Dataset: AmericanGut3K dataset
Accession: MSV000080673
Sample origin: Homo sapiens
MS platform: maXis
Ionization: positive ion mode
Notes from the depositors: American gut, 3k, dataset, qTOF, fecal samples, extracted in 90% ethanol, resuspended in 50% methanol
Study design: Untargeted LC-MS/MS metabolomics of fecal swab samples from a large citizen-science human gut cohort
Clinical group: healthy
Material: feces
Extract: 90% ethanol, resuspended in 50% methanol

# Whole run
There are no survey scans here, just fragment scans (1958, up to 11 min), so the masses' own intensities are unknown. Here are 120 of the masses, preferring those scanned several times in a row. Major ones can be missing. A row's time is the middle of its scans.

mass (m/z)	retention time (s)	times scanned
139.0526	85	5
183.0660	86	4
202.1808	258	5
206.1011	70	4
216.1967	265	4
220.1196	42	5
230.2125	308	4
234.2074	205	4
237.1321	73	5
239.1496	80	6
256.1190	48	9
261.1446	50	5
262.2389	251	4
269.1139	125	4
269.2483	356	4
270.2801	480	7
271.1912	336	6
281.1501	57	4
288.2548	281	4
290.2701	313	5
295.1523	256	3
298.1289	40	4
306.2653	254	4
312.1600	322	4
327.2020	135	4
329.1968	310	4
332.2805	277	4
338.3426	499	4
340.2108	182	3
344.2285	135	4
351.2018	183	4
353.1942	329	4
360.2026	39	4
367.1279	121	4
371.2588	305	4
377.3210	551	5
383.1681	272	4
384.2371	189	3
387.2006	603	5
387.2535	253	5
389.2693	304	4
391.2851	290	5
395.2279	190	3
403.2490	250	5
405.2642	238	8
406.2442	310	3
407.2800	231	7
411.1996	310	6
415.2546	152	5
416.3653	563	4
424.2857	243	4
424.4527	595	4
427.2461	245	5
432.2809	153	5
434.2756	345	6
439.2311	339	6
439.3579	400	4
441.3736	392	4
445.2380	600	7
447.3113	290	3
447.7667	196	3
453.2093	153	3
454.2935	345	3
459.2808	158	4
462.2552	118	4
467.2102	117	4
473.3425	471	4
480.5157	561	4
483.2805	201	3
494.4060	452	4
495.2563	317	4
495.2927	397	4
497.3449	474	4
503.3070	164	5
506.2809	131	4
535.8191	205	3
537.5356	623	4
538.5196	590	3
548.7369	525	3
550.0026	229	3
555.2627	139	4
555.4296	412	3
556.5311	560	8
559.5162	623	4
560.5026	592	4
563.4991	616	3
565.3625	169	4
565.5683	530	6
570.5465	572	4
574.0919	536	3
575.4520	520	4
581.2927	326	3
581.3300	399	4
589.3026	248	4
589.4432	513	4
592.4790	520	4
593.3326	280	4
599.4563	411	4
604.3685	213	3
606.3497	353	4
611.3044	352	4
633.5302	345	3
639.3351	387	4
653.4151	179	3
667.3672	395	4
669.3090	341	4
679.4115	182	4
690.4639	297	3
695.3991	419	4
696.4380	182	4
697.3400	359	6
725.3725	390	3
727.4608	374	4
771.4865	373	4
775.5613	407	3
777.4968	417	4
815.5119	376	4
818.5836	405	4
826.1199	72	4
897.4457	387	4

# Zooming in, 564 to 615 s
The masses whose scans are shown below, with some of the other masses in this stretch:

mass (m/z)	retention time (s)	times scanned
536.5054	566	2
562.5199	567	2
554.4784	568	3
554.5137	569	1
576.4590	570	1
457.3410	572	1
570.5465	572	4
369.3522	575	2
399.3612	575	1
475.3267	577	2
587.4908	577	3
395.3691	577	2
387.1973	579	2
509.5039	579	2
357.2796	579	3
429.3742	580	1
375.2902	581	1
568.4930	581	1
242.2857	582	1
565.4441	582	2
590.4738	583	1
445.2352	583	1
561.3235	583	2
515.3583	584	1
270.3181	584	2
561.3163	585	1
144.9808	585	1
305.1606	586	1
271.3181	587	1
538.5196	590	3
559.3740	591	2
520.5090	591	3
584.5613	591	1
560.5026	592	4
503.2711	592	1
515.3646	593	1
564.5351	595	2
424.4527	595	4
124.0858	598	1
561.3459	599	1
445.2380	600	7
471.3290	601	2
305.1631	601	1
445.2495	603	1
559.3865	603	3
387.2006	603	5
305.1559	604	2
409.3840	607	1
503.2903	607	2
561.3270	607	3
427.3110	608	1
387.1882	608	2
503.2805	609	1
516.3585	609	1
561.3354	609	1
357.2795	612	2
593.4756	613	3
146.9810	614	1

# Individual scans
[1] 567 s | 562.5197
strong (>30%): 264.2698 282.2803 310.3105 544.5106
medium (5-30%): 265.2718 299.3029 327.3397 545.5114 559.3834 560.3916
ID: Lipid: Cer 18:1;O2/18:2 (C36H67NO3, [M+H]+).
Peak assignments:
264.2698 C18H34N+
282.2803 C18H36NO+
310.3105 C20H40NO+
544.5106 C36H66NO2+ loss of H2O

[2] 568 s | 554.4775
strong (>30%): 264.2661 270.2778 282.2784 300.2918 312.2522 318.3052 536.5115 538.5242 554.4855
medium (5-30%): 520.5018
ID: Tentative composition C33H64NO5+. This scan alone may not settle the call.

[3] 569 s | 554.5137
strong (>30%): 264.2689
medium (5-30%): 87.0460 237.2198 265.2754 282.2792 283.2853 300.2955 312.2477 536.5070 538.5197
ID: A weak lead: Cer 34:1;O3, C34H67NO4, [M+H]+. Confidence 0.58.
Peak assignments:
264.2689 C18H34N+
282.2792 C18H36NO+
536.5070 C34H66NO3+ loss of H2O

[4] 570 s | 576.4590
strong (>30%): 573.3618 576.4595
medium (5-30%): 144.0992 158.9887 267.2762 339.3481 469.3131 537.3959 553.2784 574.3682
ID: Tentative composition C33H63NNaO5+. This ion alone may not settle the call.

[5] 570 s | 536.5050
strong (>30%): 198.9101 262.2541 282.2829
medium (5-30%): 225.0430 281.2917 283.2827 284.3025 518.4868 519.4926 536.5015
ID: Appears at about the same time as scan 3, and the two masses fit one molecule, C34H67NO4, as [M+H]+ there and [M+H-H2O]+ here. So this ion is probably C34H66NO3+.

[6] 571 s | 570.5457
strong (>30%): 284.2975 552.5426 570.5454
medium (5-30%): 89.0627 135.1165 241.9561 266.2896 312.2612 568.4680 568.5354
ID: The ion is C35H72NO4+. This scan alone may not settle the call.

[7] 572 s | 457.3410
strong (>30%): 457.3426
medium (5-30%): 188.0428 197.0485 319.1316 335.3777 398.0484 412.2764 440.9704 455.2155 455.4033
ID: Tentative composition C28H45N2O3+. This scan alone may not settle the call.

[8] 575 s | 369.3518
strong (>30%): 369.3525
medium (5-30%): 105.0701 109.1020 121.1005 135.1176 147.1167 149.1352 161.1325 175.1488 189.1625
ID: The ion is C27H45+. Confidence 1.00.
Peak assignments:
105.0701 C8H9+
109.1020 C8H13+
135.1176 C10H15+
147.1167 C11H15+
161.1325 C12H17+
175.1488 C13H19+ loss of C14H26
369.3525 C27H45+ precursor

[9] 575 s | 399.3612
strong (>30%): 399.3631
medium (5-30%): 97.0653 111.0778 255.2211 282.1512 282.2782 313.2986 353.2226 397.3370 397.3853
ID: The ion is C28H47O+. This scan alone may not settle the call.

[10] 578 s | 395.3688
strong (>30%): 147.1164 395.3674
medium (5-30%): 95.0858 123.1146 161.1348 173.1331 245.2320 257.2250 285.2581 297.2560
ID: Tentative composition C29H47+.

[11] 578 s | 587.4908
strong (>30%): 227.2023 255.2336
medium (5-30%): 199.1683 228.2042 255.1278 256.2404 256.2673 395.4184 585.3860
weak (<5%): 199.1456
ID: Tentative composition C34H67O7+. This scan alone may not settle the call. Confidence 0.83.
Peak assignments:
227.2023 C14H27O2+
255.2336 C16H31O2+

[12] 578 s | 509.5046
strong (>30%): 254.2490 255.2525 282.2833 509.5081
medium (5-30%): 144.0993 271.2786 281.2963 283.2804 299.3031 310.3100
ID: Tentative composition C32H65N2O2+.

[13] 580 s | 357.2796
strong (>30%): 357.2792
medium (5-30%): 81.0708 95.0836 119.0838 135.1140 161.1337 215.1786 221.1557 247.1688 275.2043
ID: The ion is C24H37O2+.

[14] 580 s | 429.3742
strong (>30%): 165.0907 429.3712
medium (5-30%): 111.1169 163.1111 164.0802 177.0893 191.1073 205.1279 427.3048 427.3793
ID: The ion is C29H49O2+. Confidence 0.96.
Peak assignments:
111.1169 C8H15+
165.0907 C10H13O2+
191.1073 C12H15O2+
429.3712 C29H49O2+ precursor

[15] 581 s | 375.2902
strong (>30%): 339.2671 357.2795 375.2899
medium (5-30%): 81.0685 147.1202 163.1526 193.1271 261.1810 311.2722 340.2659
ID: The ion is C24H39O3+.

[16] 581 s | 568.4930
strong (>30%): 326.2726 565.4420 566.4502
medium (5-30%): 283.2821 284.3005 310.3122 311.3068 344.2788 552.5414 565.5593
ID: The ion is C34H66NO5+. This scan alone may not settle the call. Much of the strong signal is not assigned to this ion.

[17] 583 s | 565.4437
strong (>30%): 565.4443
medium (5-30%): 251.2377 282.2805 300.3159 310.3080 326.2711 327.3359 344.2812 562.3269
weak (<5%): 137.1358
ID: Tentative composition C32H62NaO6+. This ion alone may not settle the call.

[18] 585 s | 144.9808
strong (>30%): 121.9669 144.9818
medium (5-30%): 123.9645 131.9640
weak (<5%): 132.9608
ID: Reads as inorganic or metal-containing ion. Confidence 0.80.

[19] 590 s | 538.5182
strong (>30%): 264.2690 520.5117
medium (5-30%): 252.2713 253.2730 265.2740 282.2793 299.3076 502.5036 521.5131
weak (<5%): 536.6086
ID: [M+H]+ of Cer 18:1;O2/16:0, C34H67NO3 (rule-based lipid annotation).
Peak assignments:
264.2690 C18H34N+
282.2793 C18H36NO+
520.5117 C34H66NO2+ loss of H2O

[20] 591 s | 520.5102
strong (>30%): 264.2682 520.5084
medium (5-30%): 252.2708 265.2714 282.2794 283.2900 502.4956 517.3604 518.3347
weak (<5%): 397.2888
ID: Comes out with scan 19, and together they fit one molecule, C34H67NO3, as [M+H]+ there and [M+H-H2O]+ here. So this ion is probably C34H66NO2+.
Peak assignments:
252.2708 C17H34N+
264.2682 C18H34N+
282.2794 C18H36NO+
520.5084 C34H66NO2+ precursor

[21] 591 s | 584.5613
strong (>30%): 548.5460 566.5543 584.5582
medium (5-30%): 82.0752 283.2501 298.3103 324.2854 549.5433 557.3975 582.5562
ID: Precursor loses H2O to 566.5543.

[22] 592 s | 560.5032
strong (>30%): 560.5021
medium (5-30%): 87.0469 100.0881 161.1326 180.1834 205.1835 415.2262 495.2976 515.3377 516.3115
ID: Comes out with scan 19, and together they fit one molecule, C34H67NO3, as [M+H]+ there and [M+Na]+ here. Going by this scan only: The ion is C36H66NO3+. This scan alone may not settle the call.

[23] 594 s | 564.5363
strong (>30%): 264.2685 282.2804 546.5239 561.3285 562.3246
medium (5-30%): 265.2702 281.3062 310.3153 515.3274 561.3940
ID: [M+H]+ of Cer 18:1;O2/18:1, C36H69NO3 (rule-based lipid annotation).
Peak assignments:
264.2685 C18H34N+
282.2804 C18H36NO+
546.5239 C36H68NO2+ loss of H2O

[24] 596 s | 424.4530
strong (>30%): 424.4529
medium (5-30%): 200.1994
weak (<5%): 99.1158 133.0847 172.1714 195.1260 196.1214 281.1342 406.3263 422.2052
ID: Tentative composition C28H58NO+. This scan alone may not settle the call.

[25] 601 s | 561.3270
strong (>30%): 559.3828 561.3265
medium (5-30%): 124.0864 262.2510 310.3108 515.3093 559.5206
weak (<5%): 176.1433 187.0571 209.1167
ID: Tentative composition C28H49O11+. The call may need more than this one scan.

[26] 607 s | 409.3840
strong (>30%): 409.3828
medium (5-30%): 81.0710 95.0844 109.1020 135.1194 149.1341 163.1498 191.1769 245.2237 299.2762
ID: The ion is C30H49+. This scan alone may not settle the call.

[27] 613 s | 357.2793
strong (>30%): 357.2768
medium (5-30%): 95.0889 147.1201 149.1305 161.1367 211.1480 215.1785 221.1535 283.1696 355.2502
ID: No annotation.

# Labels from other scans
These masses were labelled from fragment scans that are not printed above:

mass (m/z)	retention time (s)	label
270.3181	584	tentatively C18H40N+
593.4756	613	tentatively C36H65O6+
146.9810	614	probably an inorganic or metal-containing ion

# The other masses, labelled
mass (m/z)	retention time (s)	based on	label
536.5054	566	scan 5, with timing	probably [M+H-H2O]+ of the molecule that gives 554.5137 (tentatively Cer 34:1;O3)
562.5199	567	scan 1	Cer 18:1;O2/18:2, C36H67NO3 [M+H]+
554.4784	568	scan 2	tentatively C33H64NO5+
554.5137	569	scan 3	tentatively Cer 34:1;O3, C34H67NO4 [M+H]+
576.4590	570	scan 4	tentatively C33H63NNaO5+
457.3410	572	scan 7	tentatively C28H45N2O3+
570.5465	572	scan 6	probably C35H72NO4+
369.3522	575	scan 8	C27H45+
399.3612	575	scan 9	probably C28H47O+
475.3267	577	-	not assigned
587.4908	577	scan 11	tentatively C34H67O7+
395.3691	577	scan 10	tentatively C29H47+
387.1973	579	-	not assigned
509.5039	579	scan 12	tentatively C32H65N2O2+
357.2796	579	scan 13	probably C24H37O2+
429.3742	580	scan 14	C29H49O2+
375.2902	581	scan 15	probably C24H39O3+
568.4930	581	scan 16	probably C34H66NO5+ (the spectrum may be mixed)
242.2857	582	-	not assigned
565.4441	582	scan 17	tentatively C32H62NaO6+
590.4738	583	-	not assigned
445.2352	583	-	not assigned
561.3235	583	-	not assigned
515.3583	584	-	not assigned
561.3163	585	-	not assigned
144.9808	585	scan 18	probably an inorganic or metal-containing ion
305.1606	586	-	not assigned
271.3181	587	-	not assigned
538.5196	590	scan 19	Cer 18:1;O2/16:0, C34H67NO3 [M+H]+
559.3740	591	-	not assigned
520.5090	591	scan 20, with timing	probably [M+H-H2O]+ of the molecule that gives 538.5196 (Cer 18:1;O2/16:0)
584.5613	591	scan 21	not assigned
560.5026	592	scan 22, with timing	probably C36H66NO3+, though it may just be [M+Na]+ of the molecule that gives 538.5196 (Cer 18:1;O2/16:0)
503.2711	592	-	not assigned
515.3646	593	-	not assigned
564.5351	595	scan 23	Cer 18:1;O2/18:1, C36H69NO3 [M+H]+
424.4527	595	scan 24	tentatively C28H58NO+
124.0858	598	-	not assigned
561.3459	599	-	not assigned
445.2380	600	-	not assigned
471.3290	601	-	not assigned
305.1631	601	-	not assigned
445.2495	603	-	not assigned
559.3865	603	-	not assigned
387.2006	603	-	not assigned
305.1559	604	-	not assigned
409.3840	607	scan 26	probably C30H49+
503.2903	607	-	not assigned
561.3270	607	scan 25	tentatively C28H49O11+
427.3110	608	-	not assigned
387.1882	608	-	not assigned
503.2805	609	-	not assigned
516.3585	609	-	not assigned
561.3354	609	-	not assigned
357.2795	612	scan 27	not assigned

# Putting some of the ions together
- At 569 s, 2 masses probably come from one molecule, tentatively Cer 34:1;O3 (C34H67NO4): 554.5137 [M+H]+ and 536.5054 [M+H-H2O]+.
- At 590 s, 2 masses probably come from one molecule, Cer 18:1;O2/16:0 (C34H67NO3): 538.5196 [M+H]+ and 520.5090 [M+H-H2O]+.